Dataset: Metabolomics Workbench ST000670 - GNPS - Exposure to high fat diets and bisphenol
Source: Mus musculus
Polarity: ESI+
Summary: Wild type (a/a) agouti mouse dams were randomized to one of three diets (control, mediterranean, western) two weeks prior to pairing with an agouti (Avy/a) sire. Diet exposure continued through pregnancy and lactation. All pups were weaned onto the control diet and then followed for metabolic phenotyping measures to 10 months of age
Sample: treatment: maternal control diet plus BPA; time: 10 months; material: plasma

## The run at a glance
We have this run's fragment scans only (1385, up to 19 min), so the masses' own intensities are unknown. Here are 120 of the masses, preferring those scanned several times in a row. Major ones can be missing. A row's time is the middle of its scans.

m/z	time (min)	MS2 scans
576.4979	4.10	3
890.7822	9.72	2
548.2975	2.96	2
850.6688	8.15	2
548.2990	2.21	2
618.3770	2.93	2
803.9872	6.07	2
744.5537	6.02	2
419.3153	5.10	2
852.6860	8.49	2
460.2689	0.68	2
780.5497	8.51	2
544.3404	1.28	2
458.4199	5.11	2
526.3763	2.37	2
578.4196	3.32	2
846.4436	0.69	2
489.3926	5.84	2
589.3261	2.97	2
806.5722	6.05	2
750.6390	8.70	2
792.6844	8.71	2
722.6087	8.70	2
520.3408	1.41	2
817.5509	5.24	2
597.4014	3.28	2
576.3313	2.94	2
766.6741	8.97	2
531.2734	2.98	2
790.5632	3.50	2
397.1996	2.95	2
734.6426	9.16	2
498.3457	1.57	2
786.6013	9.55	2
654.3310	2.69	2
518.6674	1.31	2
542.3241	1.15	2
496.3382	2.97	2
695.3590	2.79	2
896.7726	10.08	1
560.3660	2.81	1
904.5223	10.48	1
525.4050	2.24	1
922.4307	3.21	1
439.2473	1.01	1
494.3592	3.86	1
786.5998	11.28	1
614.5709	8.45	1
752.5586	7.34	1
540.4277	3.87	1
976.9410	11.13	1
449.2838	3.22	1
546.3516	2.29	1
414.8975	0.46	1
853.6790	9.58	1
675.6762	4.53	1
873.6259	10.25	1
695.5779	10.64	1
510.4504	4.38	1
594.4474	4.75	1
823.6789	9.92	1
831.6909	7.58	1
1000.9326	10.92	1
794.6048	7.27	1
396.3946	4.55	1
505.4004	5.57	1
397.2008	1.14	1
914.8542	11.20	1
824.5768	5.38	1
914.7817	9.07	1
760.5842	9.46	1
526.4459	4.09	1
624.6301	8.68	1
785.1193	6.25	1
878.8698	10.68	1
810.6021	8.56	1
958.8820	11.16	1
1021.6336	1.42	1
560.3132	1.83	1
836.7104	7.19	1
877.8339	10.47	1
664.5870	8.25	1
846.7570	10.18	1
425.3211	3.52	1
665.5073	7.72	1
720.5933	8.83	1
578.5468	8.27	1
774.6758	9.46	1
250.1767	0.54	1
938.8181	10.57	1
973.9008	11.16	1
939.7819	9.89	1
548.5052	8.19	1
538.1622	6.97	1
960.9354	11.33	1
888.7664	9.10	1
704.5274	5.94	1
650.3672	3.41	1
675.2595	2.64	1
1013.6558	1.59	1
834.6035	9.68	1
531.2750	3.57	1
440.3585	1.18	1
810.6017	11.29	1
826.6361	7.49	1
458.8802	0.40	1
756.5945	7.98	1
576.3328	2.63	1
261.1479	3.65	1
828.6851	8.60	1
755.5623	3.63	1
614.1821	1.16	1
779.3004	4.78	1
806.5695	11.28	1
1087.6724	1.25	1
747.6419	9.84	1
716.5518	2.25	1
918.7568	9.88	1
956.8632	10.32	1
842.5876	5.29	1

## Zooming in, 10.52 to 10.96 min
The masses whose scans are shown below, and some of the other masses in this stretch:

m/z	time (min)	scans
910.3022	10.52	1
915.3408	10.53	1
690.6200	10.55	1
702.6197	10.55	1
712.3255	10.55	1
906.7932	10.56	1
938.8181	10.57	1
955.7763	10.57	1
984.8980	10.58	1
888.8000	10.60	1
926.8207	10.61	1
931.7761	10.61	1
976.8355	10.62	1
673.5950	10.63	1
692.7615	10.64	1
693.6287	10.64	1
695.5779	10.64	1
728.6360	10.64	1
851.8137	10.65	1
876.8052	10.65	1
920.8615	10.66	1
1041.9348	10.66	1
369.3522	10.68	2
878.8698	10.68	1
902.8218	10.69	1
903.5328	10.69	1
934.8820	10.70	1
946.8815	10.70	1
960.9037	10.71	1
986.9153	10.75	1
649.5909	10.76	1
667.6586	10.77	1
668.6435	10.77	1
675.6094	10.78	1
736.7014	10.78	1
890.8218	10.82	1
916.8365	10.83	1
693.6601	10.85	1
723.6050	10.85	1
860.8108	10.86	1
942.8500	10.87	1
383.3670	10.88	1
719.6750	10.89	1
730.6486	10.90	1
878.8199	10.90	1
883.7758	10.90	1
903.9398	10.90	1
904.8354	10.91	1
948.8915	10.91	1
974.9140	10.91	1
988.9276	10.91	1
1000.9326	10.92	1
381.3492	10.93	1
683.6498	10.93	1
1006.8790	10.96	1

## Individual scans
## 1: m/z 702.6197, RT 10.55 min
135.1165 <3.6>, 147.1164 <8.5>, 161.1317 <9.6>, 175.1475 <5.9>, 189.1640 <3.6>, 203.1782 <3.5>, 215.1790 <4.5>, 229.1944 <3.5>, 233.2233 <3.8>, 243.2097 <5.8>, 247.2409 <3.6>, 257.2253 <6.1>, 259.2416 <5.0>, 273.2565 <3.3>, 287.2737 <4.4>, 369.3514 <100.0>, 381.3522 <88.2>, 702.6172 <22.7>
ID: [M+NH4]+ of CE 21:5, C48H76O2 (rule-based lipid annotation).
Peak assignments: 147.1164 C11H15+; 161.1317 C12H17+; 175.1475 C13H19+; 215.1790 C16H23+; 243.2097 C18H27+; 257.2253 C19H29+; 259.2416 C19H31+; 287.2737 C21H35+; 369.3514 C27H45+; 381.3522 C28H45+; 702.6172 C48H80NO2+ precursor

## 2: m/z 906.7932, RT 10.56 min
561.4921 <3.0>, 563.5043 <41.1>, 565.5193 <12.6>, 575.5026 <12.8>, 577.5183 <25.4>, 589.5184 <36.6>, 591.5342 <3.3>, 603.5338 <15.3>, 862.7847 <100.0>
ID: Tentative composition C59H104NO5+. This ion alone may not settle the call. Confidence 0.54.
Peak assignments: 563.5043 C36H67O4+; 565.5193 C36H69O4+; 575.5026 C37H67O4+; 577.5183 C37H69O4+; 589.5184 C38H69O4+; 603.5338 C39H71O4+

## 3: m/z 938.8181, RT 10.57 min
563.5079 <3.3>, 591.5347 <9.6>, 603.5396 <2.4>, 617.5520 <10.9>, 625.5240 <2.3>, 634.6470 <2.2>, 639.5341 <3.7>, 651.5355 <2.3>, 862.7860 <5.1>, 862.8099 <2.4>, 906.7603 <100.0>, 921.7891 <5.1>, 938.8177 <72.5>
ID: Tentative composition C60H108NO6+.
Peak assignments: 591.5347 C38H71O4+; 617.5520 C40H73O4+; 862.7860 C54H104NO6+ loss of C6H4; 906.7603 C59H102O6+•; 921.7891 C60H105O6+ loss of NH3; 938.8177 C60H108NO6+ precursor

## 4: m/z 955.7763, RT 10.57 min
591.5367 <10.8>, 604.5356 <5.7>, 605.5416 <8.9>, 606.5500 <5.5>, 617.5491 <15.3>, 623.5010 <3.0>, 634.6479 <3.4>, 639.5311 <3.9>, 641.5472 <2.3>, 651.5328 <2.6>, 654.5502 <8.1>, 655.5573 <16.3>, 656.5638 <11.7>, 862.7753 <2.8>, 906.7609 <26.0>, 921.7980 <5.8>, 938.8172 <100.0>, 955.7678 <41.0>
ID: Tentative composition C63H103O6+.

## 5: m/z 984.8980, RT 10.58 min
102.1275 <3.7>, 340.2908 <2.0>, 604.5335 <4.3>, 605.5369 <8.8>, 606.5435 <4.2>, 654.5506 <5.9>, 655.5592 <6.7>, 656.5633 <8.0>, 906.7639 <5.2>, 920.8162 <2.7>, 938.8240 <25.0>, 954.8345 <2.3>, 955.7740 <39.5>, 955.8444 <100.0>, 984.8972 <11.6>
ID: Tentative composition C63H118NO6+. Some main peaks are unassigned, so the spectrum may be mixed.

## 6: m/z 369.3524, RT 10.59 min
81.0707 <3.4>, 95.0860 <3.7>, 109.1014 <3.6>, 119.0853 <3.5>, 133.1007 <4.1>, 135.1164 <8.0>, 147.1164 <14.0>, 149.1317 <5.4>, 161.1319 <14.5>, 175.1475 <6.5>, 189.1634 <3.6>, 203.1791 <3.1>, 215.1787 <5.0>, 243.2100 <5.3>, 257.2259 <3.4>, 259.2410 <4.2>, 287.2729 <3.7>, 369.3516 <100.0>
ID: Composition C27H45+; not identified further. May be an in-source fragment. Confidence 1.00.
Peak assignments: 81.0707 C6H9+; 95.0860 C7H11+; 109.1014 C8H13+; 119.0853 C9H11+; 133.1007 C10H13+; 135.1164 C10H15+; 147.1164 C11H15+; 149.1317 C11H17+; 161.1319 C12H17+; 175.1475 C13H19+ loss of C14H26; 189.1634 C14H21+ loss of C13H24; 203.1791 C15H23+ loss of C12H22; 215.1787 C16H23+ loss of C11H22; 243.2100 C18H27+ loss of C9H18; 257.2259 C19H29+ loss of C8H16; 259.2410 C19H31+ loss of C8H14; 287.2729 C21H35+ loss of C6H10; 369.3516 C27H45+ precursor

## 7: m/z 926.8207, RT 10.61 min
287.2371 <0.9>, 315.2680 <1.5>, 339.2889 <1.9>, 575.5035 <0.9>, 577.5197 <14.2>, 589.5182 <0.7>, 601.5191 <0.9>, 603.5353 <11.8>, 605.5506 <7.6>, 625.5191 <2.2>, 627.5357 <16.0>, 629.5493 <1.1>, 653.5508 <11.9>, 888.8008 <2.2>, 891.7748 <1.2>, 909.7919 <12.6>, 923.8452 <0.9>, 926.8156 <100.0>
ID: Lipid: TG 56:5 (C59H104O6, [M+NH4]+).
Peak assignments: 287.2371 C20H31O+; 315.2680 C22H35O+; 339.2889 C21H39O3+; 575.5035 C37H67O4+; 577.5197 C37H69O4+; 589.5182 C38H69O4+; 601.5191 C39H69O4+; 603.5353 C39H71O4+; 605.5506 C39H73O4+; 625.5191 C41H69O4+; 627.5357 C41H71O4+; 629.5493 C41H73O4+; 653.5508 C43H73O4+; 888.8008 C56H106NO6+ loss of C3H2; 891.7748 C59H103O5+ loss of H2O + NH3; 909.7919 C59H105O6+ loss of NH3; 926.8156 C59H108NO6+ precursor

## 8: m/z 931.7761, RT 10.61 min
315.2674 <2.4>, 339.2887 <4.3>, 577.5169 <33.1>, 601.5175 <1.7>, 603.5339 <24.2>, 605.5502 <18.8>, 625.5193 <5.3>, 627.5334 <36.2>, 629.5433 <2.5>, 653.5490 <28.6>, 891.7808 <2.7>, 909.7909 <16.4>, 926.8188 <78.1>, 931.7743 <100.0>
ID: Elutes with scan 7, and together they fit one molecule, C59H104O6, as [M+NH4]+ there and [M+Na]+ here. That would make the ion C59H104NaO6+.

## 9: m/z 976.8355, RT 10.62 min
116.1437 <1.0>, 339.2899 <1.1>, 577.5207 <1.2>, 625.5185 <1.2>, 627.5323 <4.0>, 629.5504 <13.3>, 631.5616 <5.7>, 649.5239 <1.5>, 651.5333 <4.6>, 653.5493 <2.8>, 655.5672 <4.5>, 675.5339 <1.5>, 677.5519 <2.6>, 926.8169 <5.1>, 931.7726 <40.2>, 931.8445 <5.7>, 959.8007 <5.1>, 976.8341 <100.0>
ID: Tentative composition C63H110NO6+.
Peak assignments: 627.5323 C41H71O4+; 629.5504 C41H73O4+; 631.5616 C41H75O4+; 651.5333 C43H71O4+; 653.5493 C43H73O4+; 655.5672 C43H75O4+; 677.5519 C45H73O4+; 926.8169 C59H108NO6+ loss of C4H2; 931.7726 C61H103O6+ loss of C2H7N; 959.8007 C63H107O6+ loss of NH3; 976.8341 C63H110NO6+ precursor

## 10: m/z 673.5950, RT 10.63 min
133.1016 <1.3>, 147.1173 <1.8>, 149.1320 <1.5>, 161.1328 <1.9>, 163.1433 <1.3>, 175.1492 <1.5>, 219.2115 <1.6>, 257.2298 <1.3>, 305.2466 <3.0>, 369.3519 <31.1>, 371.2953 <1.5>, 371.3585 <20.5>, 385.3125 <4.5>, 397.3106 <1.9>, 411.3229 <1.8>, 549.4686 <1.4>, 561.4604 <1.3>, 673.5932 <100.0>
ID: Probably CE 20:4, C47H76O2, as [M+H]+. Confidence 0.90.
Peak assignments: 133.1016 C10H13+; 147.1173 C11H15+; 149.1320 C11H17+; 161.1328 C12H17+; 175.1492 C13H19+; 219.2115 C16H27+; 305.2466 C20H33O2+; 369.3519 C27H45+; 371.2953 C25H39O2+; 385.3125 C26H41O2+; 397.3106 C27H41O2+; 411.3229 C28H43O2+; 549.4686 C38H61O2+ loss of C9H16; 673.5932 C47H77O2+ precursor

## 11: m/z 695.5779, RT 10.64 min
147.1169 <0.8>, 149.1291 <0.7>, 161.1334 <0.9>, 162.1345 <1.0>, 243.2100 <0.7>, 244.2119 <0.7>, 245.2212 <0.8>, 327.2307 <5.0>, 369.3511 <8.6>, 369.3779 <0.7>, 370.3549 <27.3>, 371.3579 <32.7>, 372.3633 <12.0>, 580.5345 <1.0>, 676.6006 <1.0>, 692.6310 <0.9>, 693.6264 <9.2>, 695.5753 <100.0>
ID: Elutes with scan 10, and together they fit one molecule, C47H76O2, as [M+H]+ there and [M+Na]+ here. The ion is then C47H76NaO2+.

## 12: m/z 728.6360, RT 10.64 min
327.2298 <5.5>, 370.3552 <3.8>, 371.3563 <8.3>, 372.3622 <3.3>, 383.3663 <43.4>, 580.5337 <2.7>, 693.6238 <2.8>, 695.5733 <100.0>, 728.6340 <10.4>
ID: Composition C50H82NO2+; not identified further. Some main peaks are unassigned, so the spectrum may be mixed.

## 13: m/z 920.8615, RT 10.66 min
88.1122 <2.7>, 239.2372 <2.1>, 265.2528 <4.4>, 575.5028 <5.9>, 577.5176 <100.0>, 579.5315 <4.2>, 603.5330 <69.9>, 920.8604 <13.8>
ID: Likely formula C58H110O6 ([M+NH4]+, ion C58H114NO6+). Confidence 0.89.
Peak assignments: 265.2528 C18H33O+; 577.5176 C37H69O4+; 579.5315 C37H71O4+; 920.8604 C58H114NO6+ precursor

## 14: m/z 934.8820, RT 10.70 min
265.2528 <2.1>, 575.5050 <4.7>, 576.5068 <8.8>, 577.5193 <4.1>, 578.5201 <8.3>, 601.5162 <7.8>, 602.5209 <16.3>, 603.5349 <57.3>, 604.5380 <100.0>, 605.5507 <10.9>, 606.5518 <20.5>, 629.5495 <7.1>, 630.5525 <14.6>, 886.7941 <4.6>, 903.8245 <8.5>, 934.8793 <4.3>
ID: Likely formula C59H112O6 ([M+NH4]+, ion C59H116NO6+). Confidence 1.00.
Peak assignments: 577.5193 C37H69O4+; 604.5380 C39H72O4+•; 605.5507 C39H73O4+; 934.8793 C59H116NO6+ precursor

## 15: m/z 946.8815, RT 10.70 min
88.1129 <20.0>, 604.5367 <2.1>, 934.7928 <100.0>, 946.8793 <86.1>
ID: Tentative composition C60H116NO6+.

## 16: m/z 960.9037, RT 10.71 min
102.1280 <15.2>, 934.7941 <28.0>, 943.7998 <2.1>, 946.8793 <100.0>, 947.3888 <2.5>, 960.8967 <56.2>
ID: Tentative composition C61H118NO6+. Confidence 0.80.
Peak assignments: 946.8793 C60H116NO6+ loss of CH2; 960.8967 C61H118NO6+ precursor

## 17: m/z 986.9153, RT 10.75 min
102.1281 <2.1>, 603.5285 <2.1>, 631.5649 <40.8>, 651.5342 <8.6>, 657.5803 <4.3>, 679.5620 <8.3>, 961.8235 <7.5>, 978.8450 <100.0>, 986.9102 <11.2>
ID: Composition C63H120NO6+; not identified further. A better scan would help confirm this. Some main peaks are unassigned, so the spectrum may be mixed.

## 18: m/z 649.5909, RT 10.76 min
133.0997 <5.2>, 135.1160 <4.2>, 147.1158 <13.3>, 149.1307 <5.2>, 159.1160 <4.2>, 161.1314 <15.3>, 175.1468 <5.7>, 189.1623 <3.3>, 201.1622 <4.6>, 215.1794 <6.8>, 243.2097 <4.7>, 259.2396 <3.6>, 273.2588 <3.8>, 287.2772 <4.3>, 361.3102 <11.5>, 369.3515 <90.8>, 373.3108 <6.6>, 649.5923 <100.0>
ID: A weak lead: CE 18:2, C45H76O2, [M+H]+. Confidence 0.56.
Peak assignments: 135.1160 C10H15+; 147.1158 C11H15+; 159.1160 C12H15+; 161.1314 C12H17+; 175.1468 C13H19+; 201.1622 C15H21+; 215.1794 C16H23+; 243.2097 C18H27+; 273.2588 C20H33+; 361.3102 C24H41O2+; 369.3515 C27H45+; 373.3108 C25H41O2+; 649.5923 C45H77O2+ precursor

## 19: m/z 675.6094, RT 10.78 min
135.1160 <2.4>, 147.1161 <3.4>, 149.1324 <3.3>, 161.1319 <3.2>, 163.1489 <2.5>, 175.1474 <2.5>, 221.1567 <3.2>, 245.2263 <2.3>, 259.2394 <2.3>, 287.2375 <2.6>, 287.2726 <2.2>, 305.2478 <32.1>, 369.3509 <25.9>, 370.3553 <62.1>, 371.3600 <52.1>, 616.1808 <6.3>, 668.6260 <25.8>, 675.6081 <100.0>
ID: Tentative composition C47H79O2+.

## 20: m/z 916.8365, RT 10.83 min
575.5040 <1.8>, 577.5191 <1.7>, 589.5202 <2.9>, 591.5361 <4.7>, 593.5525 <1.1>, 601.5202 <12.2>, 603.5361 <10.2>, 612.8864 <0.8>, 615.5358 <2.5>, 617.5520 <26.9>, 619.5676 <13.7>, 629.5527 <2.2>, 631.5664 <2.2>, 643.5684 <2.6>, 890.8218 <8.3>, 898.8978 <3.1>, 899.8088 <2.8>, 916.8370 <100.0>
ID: Composition C58H110NO6+; not identified further. Confidence 1.00.
Peak assignments: 575.5040 C37H67O4+; 577.5191 C37H69O4+; 589.5202 C38H69O4+; 591.5361 C38H71O4+; 593.5525 C38H73O4+; 601.5202 C39H69O4+; 603.5361 C39H71O4+; 615.5358 C40H71O4+; 617.5520 C40H73O4+; 619.5676 C40H75O4+; 629.5527 C41H73O4+; 631.5664 C41H75O4+; 643.5684 C42H75O4+; 890.8218 C56H108NO6+ loss of C2H2; 899.8088 C58H107O6+ loss of NH3; 916.8370 C58H110NO6+ precursor

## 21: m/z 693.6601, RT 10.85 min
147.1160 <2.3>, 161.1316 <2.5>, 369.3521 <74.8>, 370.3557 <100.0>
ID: Tentative composition C48H85O2+.

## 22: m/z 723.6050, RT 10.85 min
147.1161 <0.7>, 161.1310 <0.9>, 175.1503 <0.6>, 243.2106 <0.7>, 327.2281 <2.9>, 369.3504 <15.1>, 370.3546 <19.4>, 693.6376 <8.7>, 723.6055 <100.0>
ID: A weak lead: CE 22:4, C49H80O2, [M+Na]+. Confidence 0.57.
Peak assignments: 327.2281 C20H32NaO2+; 723.6055 C49H80NaO2+ precursor

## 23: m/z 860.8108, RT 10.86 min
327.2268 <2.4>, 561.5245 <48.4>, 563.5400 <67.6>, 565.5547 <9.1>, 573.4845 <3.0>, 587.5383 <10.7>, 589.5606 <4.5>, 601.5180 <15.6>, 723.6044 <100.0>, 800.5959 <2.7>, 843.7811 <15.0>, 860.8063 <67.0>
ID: Tentative composition C55H106NO5+. Confidence 0.89.
Peak assignments: 561.5245 C37H69O3+; 563.5400 C37H71O3+; 565.5547 C37H73O3+; 587.5383 C39H71O3+; 843.7811 C55H103O5+ loss of NH3; 860.8063 C55H106NO5+ precursor

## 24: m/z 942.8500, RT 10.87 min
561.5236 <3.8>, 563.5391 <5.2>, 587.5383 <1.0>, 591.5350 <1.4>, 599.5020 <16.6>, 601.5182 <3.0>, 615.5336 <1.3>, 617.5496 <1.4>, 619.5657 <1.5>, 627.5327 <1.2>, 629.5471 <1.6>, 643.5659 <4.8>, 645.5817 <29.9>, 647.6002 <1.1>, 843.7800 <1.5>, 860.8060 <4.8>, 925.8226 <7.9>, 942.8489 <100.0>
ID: triacylglycerol; TG 57:4; C60H108O6; [M+NH4]+.
Peak assignments: 561.5236 C37H69O3+; 563.5391 C37H71O3+; 591.5350 C38H71O4+; 599.5020 C39H67O4+; 601.5182 C39H69O4+; 615.5336 C40H71O4+; 617.5496 C40H73O4+; 619.5657 C40H75O4+; 627.5327 C41H71O4+; 629.5471 C41H73O4+; 643.5659 C42H75O4+; 645.5817 C42H77O4+; 843.7800 C55H103O5+ loss of C5H9NO; 860.8060 C55H106NO5+ loss of C5H6O; 925.8226 C60H109O6+ loss of NH3; 942.8489 C60H112NO6+ precursor

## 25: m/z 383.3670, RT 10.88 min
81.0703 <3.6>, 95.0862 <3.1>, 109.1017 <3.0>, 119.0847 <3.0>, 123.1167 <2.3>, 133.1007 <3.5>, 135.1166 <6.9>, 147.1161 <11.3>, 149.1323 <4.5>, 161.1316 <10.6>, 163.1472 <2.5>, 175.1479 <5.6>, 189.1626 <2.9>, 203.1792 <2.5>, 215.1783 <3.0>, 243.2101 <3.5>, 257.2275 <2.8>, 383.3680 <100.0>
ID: Composition C28H47+; not identified further. Confidence 1.00.
Peak assignments: 81.0703 C6H9+; 95.0862 C7H11+; 109.1017 C8H13+; 119.0847 C9H11+; 123.1167 C9H15+; 133.1007 C10H13+; 135.1166 C10H15+; 147.1161 C11H15+; 149.1323 C11H17+; 161.1316 C12H17+; 163.1472 C12H19+; 175.1479 C13H19+; 189.1626 C14H21+ loss of C14H26; 203.1792 C15H23+ loss of C13H24; 215.1783 C16H23+ loss of C12H24; 243.2101 C18H27+ loss of C10H20; 257.2275 C19H29+ loss of C9H18; 383.3680 C28H47+ precursor

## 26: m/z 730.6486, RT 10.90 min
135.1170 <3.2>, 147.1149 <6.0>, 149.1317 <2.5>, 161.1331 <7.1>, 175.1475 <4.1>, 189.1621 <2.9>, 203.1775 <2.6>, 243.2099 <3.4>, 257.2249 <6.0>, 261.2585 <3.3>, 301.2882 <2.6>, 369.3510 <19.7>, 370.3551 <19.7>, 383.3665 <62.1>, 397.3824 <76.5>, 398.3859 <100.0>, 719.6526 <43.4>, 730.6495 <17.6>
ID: Tentative composition C50H84NO2+. A better scan would help confirm this.

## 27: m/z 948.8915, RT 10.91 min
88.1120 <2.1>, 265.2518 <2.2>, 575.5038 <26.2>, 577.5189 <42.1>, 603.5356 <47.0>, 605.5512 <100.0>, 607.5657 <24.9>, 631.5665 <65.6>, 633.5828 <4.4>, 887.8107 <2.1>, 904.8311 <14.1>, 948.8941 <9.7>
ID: Likely formula C60H114O6 ([M+NH4]+, ion C60H118NO6+). Confidence 0.93.
Peak assignments: 577.5189 C37H69O4+; 605.5512 C39H73O4+; 607.5657 C39H75O4+; 633.5828 C41H77O4+; 904.8311 C57H110NO6+ loss of C3H8; 948.8941 C60H118NO6+ precursor

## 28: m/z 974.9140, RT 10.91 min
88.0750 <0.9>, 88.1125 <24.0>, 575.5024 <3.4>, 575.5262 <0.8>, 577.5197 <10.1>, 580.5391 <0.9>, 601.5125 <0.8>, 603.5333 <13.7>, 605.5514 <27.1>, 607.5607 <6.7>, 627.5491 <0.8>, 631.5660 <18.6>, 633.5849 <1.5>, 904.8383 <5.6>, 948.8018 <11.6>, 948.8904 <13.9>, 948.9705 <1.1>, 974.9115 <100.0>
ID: Tentative composition C62H120NO6+. Confidence 0.79.
Peak assignments: 575.5024 C37H67O4+; 577.5197 C37H69O4+; 603.5333 C39H71O4+; 605.5514 C39H73O4+; 631.5660 C41H75O4+; 633.5849 C41H77O4+; 904.8383 C57H110NO6+ loss of C5H10; 948.8904 C60H118NO6+ loss of C2H2; 974.9115 C62H120NO6+ precursor

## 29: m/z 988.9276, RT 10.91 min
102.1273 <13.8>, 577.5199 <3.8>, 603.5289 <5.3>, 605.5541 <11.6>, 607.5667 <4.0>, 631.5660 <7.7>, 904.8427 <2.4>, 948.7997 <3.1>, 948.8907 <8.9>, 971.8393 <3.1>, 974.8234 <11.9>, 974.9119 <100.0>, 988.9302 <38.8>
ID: Tentative composition C63H122NO6+. Confidence 0.60.
Peak assignments: 605.5541 C39H73O4+; 607.5667 C39H75O4+; 631.5660 C41H75O4+; 948.8907 C60H118NO6+ loss of C3H4; 974.9119 C62H120NO6+ loss of CH2; 988.9302 C63H122NO6+ precursor

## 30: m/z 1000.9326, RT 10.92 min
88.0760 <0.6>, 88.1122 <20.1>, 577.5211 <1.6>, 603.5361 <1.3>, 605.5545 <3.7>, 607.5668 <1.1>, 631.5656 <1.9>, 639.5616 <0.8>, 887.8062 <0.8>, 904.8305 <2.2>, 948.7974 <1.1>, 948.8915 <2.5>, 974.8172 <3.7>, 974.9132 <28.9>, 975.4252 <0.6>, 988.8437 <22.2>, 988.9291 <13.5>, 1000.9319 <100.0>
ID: Tentative composition C64H122NO6+. A better scan would help confirm this. Confidence 0.74.
Peak assignments: 577.5211 C37H69O4+; 603.5361 C39H71O4+; 605.5545 C39H73O4+; 631.5656 C41H75O4+; 904.8305 C57H110NO6+ loss of C7H12; 948.8915 C60H118NO6+ loss of C4H4; 974.9132 C62H120NO6+ loss of C2H2; 1000.9319 C64H122NO6+ precursor

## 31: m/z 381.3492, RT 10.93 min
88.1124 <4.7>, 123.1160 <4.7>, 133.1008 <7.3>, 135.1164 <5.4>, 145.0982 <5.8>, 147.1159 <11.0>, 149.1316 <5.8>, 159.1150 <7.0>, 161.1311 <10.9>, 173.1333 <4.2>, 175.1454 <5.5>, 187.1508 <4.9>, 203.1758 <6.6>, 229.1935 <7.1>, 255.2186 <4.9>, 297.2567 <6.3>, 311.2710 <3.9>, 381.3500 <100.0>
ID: Tentative formulas, best first: C23H45N2O2+ 0.29. Low-mass fragments fit 173.1333 C13H17+, 135.1164 C10H15+, 133.1008 C10H13+, 88.1124 C5H14N+.

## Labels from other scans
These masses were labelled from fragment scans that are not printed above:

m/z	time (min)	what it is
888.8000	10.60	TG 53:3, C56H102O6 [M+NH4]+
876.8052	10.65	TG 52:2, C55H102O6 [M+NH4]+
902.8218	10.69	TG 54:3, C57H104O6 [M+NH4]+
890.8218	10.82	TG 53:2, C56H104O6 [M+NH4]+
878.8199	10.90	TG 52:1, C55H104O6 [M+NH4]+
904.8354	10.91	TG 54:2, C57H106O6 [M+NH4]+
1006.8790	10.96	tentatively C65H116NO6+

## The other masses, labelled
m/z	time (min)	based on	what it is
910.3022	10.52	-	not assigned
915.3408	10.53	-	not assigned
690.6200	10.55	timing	probably [M+NH4]+ of the molecule that gives 673.5950 (likely CE 20:4)
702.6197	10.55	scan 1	CE 21:5, C48H76O2 [M+NH4]+
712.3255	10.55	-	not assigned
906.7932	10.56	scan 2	tentatively C59H104NO5+
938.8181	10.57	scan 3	tentatively C60H108NO6+
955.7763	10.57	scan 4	tentatively C63H103O6+
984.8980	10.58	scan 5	tentatively C63H118NO6+ (the spectrum may be mixed)
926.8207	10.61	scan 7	TG 56:5, C59H104O6 [M+NH4]+
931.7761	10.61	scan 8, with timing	probably [M+Na]+ of the molecule that gives 926.8207 (TG 56:5)
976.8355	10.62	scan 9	tentatively C63H110NO6+
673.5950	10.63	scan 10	likely CE 20:4, C47H76O2 [M+H]+
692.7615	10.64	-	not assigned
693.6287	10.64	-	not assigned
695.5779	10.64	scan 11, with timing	probably [M+Na]+ of the molecule that gives 673.5950 (likely CE 20:4)
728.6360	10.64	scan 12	probably C50H82NO2+ (the spectrum may be mixed)
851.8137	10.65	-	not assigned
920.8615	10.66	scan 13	probably C58H110O6 [M+NH4]+
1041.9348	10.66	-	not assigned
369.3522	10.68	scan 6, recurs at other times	C27H45+ (perhaps background, or a peak's tail)
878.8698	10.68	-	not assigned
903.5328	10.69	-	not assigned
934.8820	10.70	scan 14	probably C59H112O6 [M+NH4]+
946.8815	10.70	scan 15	tentatively C60H116NO6+
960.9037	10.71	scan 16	tentatively C61H118NO6+
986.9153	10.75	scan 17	probably C63H120NO6+ (the spectrum may be mixed)
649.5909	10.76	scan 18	tentatively CE 18:2, C45H76O2 [M+H]+
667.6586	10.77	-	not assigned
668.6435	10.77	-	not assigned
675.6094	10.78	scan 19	tentatively C47H79O2+
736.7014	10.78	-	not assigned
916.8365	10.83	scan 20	C58H110NO6+
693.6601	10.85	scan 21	tentatively C48H85O2+
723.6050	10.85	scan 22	tentatively CE 22:4, C49H80O2 [M+Na]+
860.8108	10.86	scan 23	tentatively C55H106NO5+
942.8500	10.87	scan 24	TG 57:4, C60H108O6 [M+NH4]+
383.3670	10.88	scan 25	C28H47+
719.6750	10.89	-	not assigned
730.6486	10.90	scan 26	tentatively C50H84NO2+
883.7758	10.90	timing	probably [M+Na]+ of the molecule that gives 878.8199 (TG 52:1)
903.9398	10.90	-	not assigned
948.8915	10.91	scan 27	probably C60H114O6 [M+NH4]+
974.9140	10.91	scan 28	tentatively C62H120NO6+
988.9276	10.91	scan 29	tentatively C63H122NO6+
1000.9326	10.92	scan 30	tentatively C64H122NO6+
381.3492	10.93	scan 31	not assigned
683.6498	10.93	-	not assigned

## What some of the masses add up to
- At 10.61 min, 2 masses probably come from one molecule, TG 56:5 (C59H104O6): 926.8207 [M+NH4]+ and 931.7761 [M+Na]+.
- At 10.63 min, 3 masses probably come from one molecule, likely CE 20:4 (C47H76O2): 673.5950 [M+H]+, 695.5779 [M+Na]+ and 690.6200 [M+NH4]+.
- At 10.90 min, 2 masses probably come from one molecule, TG 52:1 (C55H104O6): 878.8199 [M+NH4]+ and 883.7758 [M+Na]+.